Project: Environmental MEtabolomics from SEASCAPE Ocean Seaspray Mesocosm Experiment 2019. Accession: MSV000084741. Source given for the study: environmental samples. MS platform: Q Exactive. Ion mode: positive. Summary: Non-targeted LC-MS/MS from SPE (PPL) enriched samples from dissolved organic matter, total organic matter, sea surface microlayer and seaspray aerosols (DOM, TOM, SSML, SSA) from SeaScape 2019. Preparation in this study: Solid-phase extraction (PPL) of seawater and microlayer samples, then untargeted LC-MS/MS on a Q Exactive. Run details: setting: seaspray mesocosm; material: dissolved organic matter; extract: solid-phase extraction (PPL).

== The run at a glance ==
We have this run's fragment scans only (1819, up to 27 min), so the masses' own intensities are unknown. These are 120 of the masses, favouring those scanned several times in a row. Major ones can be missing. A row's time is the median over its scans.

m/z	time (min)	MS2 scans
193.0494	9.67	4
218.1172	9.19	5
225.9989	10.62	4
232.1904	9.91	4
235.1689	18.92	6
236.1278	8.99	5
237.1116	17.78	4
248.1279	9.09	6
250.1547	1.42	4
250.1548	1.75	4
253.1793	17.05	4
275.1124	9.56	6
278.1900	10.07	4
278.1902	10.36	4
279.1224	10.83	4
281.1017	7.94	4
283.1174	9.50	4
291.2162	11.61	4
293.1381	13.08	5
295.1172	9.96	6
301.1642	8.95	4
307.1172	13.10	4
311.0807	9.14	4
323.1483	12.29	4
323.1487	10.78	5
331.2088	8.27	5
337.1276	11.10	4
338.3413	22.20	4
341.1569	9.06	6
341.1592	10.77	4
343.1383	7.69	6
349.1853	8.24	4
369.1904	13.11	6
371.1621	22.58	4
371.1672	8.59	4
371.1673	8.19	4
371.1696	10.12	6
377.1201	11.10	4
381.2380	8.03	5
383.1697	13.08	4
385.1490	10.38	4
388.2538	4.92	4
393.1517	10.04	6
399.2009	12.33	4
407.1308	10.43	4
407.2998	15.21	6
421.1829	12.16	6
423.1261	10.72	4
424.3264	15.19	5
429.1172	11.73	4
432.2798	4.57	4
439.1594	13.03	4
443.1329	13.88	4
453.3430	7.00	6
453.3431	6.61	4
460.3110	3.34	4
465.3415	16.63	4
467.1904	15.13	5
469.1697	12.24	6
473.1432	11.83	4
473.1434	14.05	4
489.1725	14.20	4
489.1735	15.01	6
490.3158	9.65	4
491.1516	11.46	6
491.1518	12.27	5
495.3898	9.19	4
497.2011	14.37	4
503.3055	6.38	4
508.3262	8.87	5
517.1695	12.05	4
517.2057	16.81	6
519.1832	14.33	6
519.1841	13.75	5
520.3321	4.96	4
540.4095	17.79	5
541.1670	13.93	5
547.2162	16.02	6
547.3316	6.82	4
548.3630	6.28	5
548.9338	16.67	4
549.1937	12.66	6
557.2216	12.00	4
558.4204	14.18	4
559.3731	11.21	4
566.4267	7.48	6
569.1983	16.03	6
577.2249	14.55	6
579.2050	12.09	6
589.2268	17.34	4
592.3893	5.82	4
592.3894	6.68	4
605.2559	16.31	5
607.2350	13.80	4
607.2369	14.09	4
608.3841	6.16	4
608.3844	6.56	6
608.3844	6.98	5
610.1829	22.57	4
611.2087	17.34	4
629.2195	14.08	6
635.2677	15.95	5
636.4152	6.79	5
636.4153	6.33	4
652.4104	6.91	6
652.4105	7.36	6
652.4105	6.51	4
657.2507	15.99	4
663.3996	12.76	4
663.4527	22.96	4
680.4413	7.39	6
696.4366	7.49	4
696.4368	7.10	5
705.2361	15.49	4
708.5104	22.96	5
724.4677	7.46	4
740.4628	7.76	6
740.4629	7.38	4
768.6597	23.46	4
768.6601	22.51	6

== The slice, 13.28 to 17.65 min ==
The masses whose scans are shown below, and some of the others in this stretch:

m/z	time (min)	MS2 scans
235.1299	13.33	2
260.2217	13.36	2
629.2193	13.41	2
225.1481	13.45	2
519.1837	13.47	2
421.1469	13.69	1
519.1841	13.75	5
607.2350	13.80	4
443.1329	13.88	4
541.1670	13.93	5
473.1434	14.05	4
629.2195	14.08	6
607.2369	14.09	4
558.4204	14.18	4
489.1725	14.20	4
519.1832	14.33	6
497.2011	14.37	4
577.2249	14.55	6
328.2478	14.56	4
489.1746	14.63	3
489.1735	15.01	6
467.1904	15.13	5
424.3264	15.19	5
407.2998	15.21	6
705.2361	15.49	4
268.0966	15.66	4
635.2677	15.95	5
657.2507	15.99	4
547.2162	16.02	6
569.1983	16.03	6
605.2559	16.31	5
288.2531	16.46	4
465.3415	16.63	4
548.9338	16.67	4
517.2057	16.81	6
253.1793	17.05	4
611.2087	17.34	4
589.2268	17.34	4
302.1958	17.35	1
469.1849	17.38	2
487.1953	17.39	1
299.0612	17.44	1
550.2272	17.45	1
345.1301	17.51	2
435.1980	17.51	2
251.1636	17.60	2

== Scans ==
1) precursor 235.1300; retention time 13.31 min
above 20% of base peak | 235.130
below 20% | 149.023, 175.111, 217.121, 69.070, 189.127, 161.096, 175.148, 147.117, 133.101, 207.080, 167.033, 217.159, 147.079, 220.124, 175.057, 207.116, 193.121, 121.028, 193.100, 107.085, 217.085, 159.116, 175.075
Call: Best ion formula, uncertain: C12H20NaO3+. This spectrum alone may not be enough to confirm it.

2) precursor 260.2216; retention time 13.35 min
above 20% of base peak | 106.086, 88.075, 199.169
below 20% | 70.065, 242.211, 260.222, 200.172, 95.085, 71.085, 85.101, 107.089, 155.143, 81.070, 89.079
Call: Likely N,N-bis(2-hydroxyethyl)decanamide, CCCCCCCCCC(=O)N(CCO)CCO (C14H29NO3, [M+H]+). Likely class: Fatty Acyls.
Possible structures for C14H29NO3 [M+H]+ (probability):
  N,N-bis(2-hydroxyethyl)decanamide, CCCCCCCCCC(=O)N(CCO)CCO 77%
  not listed 23%
Peaks:
  260.222: C14H30NO3+ (precursor)
  242.211: C14H28NO2+ loss of H2O
  199.169: C12H23O2+ loss of C2H7NO
  106.086: C4H12NO2+
  88.075: C4H10NO+
  70.065: C4H8N+

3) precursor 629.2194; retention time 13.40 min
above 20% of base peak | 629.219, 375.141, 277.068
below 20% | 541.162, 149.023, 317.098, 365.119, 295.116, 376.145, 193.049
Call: Ion C30H38NaO13+, likely [M+Na]+ of C30H38O13; structure open.
Peaks:
  629.219: C30H38NaO13+ (precursor)
  375.141: C18H24NaO7+
  365.119: C16H22NaO8+
  317.098: C15H18NaO6+
  277.068: C12H14NaO6+
  193.049: C10H9O4+
  149.023: C8H5O3+

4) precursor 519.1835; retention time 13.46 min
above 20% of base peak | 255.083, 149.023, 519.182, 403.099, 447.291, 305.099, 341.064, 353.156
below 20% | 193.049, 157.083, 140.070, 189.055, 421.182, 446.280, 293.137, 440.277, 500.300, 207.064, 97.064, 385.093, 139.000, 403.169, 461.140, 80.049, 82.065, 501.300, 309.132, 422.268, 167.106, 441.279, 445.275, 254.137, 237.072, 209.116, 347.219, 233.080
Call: Ion C24H32NaO11+, likely [M+Na]+ of C24H32O11; structure open. Likely class: Carboxylic acids and derivatives. This scan alone may not settle the call.
Peaks:
  519.182: C24H32NaO11+ (precursor)
  461.140: C21H26NaO10+ loss of C3H6O
  421.182: C20H30NaO8+ loss of C4H2O3
  403.099: C18H20NaO9+
  353.156: C16H26NaO7+
  309.132: C16H21O6+
  305.099: C14H18NaO6+
  293.137: C16H21O5+
  255.083: C10H16NaO6+
  207.064: C11H11O4+
  193.049: C10H9O4+
  189.055: C11H9O3+
  167.106: C10H15O2+
  157.083: C6H14NaO3+
  149.023: C8H5O3+
  139.000: C4H4NaO4+
  97.064: C6H9O+

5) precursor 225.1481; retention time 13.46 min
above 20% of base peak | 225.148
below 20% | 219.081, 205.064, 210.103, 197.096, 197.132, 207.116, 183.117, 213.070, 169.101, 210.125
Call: Best ion formula, uncertain: C13H21O3+. This scan alone may not settle the call.

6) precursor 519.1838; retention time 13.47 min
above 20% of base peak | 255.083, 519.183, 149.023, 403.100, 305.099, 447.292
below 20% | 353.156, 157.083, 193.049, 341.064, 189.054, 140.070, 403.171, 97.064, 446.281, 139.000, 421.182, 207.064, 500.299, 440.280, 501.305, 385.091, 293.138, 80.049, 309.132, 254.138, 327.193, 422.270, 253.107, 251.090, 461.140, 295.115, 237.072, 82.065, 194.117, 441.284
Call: Ion C24H32NaO11+, likely [M+Na]+ of C24H32O11; structure open. This scan alone may not settle the call.
Peaks:
  519.183: C24H32NaO11+ (precursor)
  421.182: C20H30NaO8+ loss of C4H2O3
  403.171: C20H28NaO7+
  403.100: C18H20NaO9+
  353.156: C16H26NaO7+
  309.132: C16H21O6+
  305.099: C14H18NaO6+
  293.138: C16H21O5+
  255.083: C10H16NaO6+
  207.064: C11H11O4+
  193.049: C10H9O4+
  189.054: C11H9O3+
  157.083: C6H14NaO3+
  149.023: C8H5O3+
  139.000: C4H4NaO4+
  97.064: C6H9O+

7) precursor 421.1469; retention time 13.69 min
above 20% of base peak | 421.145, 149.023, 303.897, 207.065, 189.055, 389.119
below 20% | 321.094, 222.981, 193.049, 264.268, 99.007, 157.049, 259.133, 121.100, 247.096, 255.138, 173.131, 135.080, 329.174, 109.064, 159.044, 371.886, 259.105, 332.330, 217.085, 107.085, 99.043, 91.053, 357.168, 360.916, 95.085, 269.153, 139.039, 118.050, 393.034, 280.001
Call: Best ion formula, uncertain: C19H26NaO9+. This ion alone may not settle the call.
Peaks:
  421.145: C19H26NaO9+ (precursor)
  389.119: C18H22NaO8+ loss of CH4O
  321.094: C14H18NaO7+
  207.065: C11H11O4+
  193.049: C10H9O4+
  189.055: C11H9O3+
  157.049: C7H9O4+
  149.023: C8H5O3+
  99.007: C4H3O3+

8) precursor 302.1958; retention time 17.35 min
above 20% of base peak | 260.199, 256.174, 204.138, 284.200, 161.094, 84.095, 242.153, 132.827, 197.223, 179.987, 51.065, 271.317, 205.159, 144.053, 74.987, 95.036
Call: Best ion formula, uncertain: C15H28NO5+. This ion alone may not settle the call.

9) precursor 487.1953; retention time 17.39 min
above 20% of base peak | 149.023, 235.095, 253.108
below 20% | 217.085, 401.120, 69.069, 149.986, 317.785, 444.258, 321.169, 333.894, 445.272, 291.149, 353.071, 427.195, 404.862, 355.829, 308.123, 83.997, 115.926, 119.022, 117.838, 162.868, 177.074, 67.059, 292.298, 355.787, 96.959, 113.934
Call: The ion is C26H31O9+. This scan alone may not settle the call.
Peaks:
  321.169: C18H25O5+
  235.095: C13H15O4+
  217.085: C13H13O3+
  149.023: C8H5O3+
  69.069: C5H9+

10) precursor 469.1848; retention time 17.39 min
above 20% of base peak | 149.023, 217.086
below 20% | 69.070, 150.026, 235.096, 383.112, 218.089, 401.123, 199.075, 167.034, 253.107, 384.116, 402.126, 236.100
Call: Best ion formula, uncertain: C26H29O8+.
Peaks:
  401.123: C21H21O8+ loss of C5H8
  383.112: C21H19O7+ loss of C5H10O
  235.096: C13H15O4+
  217.086: C13H13O3+
  149.023: C8H5O3+
  69.070: C5H9+

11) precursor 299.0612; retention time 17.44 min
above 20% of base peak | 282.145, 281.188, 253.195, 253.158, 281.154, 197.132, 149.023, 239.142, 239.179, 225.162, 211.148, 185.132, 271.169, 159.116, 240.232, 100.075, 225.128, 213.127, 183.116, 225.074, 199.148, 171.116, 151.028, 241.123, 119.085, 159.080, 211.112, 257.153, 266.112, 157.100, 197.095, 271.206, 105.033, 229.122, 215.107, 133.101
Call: Not annotated.

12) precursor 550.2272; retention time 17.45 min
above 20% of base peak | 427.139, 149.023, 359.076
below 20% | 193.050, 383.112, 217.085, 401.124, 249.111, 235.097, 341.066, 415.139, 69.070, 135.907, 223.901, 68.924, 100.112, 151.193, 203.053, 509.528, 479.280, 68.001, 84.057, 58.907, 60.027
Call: Ion C27H36NO11+, likely [M+NH4]+ of C27H32O11; structure open. Some main peaks are unassigned, so the spectrum may be mixed.

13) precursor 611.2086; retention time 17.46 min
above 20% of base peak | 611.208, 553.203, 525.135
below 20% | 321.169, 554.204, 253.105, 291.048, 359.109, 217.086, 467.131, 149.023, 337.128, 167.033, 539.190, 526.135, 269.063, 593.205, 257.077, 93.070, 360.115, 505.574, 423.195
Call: Ion C30H36NaO12+, likely [M+Na]+ of C30H36O12; structure open.
Peaks:
  611.208: C30H36NaO12+ (precursor)
  553.203: C28H34NaO10+ loss of C2H2O2
  539.190: C29H31O10+
  525.135: C25H26NaO11+ loss of C5H10O
  467.131: C23H24NaO9+
  423.195: C29H27O3+
  359.109: C17H20NaO7+
  337.128: C17H21O7+
  321.169: C18H25O5+
  291.048: C12H12NaO7+
  269.063: C10H14NaO7+
  257.077: C13H14NaO4+
  253.105: C11H18NaO5+
  217.086: C13H13O3+
  167.033: C8H7O4+
  149.023: C8H5O3+
  93.070: C7H9+

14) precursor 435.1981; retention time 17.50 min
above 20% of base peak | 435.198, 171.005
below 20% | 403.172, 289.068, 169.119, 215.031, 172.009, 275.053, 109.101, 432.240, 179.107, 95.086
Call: Ion C21H32NaO8+, likely [M+Na]+ of C21H32O8; structure open.
Peaks:
  435.198: C21H32NaO8+ (precursor)
  403.172: C20H28NaO7+ loss of CH4O
  289.068: C13H14NaO6+
  215.031: C10H8NaO4+
  169.119: C8H18NaO2+

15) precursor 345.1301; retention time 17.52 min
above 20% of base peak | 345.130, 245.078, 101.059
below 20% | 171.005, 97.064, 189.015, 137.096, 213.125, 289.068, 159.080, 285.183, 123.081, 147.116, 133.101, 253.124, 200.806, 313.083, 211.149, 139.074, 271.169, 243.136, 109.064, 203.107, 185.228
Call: Ion C17H22NaO6+, likely [M+Na]+ of C17H22O6; structure open. Likely class: Benzene and substituted derivatives.
Peaks:
  345.130: C17H22NaO6+ (precursor)
  245.078: C12H14NaO4+
  101.059: C5H9O2+

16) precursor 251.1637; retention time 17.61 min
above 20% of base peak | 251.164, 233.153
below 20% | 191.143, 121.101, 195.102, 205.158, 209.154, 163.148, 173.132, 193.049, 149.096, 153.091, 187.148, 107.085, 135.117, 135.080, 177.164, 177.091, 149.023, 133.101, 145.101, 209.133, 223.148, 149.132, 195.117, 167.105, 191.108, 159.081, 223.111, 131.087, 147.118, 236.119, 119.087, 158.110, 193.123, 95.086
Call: Ion C15H23O3+, likely [M+H]+ of C15H22O3; structure open.
Peaks:
  251.164: C15H23O3+ (precursor)
  233.153: C15H21O2+ loss of H2O
  209.154: C13H21O2+ loss of C2H2O
  205.158: C14H21O+ loss of CH2O2
  195.102: C11H15O3+ loss of C4H8
  191.143: C13H19O+ loss of C2H4O2
  187.148: C14H19+ loss of CH2O2 + H2O
  177.164: C13H21+ loss of C2H2O3
  177.091: C11H13O2+ loss of C4H10O
  173.132: C13H17+ loss of C2H6O3
  163.148: C12H19+ loss of C3H4O3
  153.091: C9H13O2+ loss of C6H10O
  149.096: C10H13O+
  135.117: C10H15+
  135.080: C9H11O+
  121.101: C9H13+
  107.085: C8H11+

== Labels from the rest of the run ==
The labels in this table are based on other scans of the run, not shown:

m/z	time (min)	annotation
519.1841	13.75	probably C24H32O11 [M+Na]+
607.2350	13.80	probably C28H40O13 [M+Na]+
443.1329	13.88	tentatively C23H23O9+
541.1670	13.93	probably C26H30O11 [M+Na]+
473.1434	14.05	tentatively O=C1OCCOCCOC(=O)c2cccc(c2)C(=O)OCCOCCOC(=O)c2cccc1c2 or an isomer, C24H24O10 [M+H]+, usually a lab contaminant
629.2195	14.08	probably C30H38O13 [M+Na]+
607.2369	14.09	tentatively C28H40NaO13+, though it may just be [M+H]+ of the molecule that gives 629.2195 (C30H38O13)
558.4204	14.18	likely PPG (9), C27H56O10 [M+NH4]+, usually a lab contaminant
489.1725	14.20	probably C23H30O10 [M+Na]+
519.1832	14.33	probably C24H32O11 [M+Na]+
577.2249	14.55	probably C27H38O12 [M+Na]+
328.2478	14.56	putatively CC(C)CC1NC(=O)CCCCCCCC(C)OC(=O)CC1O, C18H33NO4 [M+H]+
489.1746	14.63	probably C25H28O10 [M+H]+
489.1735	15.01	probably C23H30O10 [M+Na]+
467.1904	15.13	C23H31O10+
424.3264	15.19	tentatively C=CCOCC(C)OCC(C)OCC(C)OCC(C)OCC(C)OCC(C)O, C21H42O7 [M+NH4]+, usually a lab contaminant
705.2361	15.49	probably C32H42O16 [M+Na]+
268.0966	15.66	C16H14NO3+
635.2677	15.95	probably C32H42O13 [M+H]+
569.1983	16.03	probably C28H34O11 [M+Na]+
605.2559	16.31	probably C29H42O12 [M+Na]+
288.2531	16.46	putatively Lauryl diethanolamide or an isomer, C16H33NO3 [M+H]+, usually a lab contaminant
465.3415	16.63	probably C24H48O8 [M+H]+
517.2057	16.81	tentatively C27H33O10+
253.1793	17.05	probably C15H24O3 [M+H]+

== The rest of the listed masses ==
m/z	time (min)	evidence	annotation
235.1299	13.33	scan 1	tentatively C12H20NaO3+
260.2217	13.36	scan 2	likely N,N-bis(2-hydroxyethyl)decanamide, C14H29NO3 [M+H]+, usually a lab contaminant
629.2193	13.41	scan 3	probably C30H38O13 [M+Na]+
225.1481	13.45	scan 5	tentatively C13H21O3+
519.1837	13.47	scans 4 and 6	probably C24H32O11 [M+Na]+
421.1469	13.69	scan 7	tentatively C19H26NaO9+
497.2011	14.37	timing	probably [M+H]+ of the molecule that gives 519.1832 (C24H32O11)
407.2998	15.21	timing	probably [M+H]+ of the molecule that gives 424.3264 (tentatively C=CCOCC(C)OCC(C)OCC(C)OCC(C)OCC(C)OCC(C)O), usually a lab contaminant
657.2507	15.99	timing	probably [M+Na]+ of the molecule that gives 635.2677 (C32H42O13)
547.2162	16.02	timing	probably [M+H]+ of the molecule that gives 569.1983 (C28H34O11)
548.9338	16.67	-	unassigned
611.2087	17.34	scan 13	probably C30H36O12 [M+Na]+
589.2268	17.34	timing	probably [M+H]+ of the molecule that gives 611.2087 (C30H36O12)
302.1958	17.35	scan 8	tentatively C15H28NO5+
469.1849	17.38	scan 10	tentatively C26H29O8+
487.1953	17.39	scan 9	probably C26H31O9+
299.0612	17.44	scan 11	unassigned
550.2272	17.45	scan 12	probably C27H32O11 [M+NH4]+ (the spectrum may be mixed)
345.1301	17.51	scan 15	probably C17H22O6 [M+Na]+
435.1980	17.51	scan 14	probably C21H32O8 [M+Na]+
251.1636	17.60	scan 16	probably C15H22O3 [M+H]+

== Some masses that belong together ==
- At 14.33 min, 2 masses probably come from one molecule, C24H32O11: 519.1832 [M+Na]+ and 497.2011 [M+H]+.
- At 15.19 min, 2 masses probably come from one molecule, tentatively C=CCOCC(C)OCC(C)OCC(C)OCC(C)OCC(C)OCC(C)O (C21H42O7), usually a lab contaminant: 424.3264 [M+NH4]+ and 407.2998 [M+H]+.
- At 15.95 min, 2 masses probably come from one molecule, C32H42O13: 635.2677 [M+H]+ and 657.2507 [M+Na]+.
- At 16.03 min, 2 masses probably come from one molecule, C28H34O11: 569.1983 [M+Na]+ and 547.2162 [M+H]+.
- At 17.34 min, 2 masses probably come from one molecule, C30H36O12: 611.2087 [M+Na]+ and 589.2268 [M+H]+.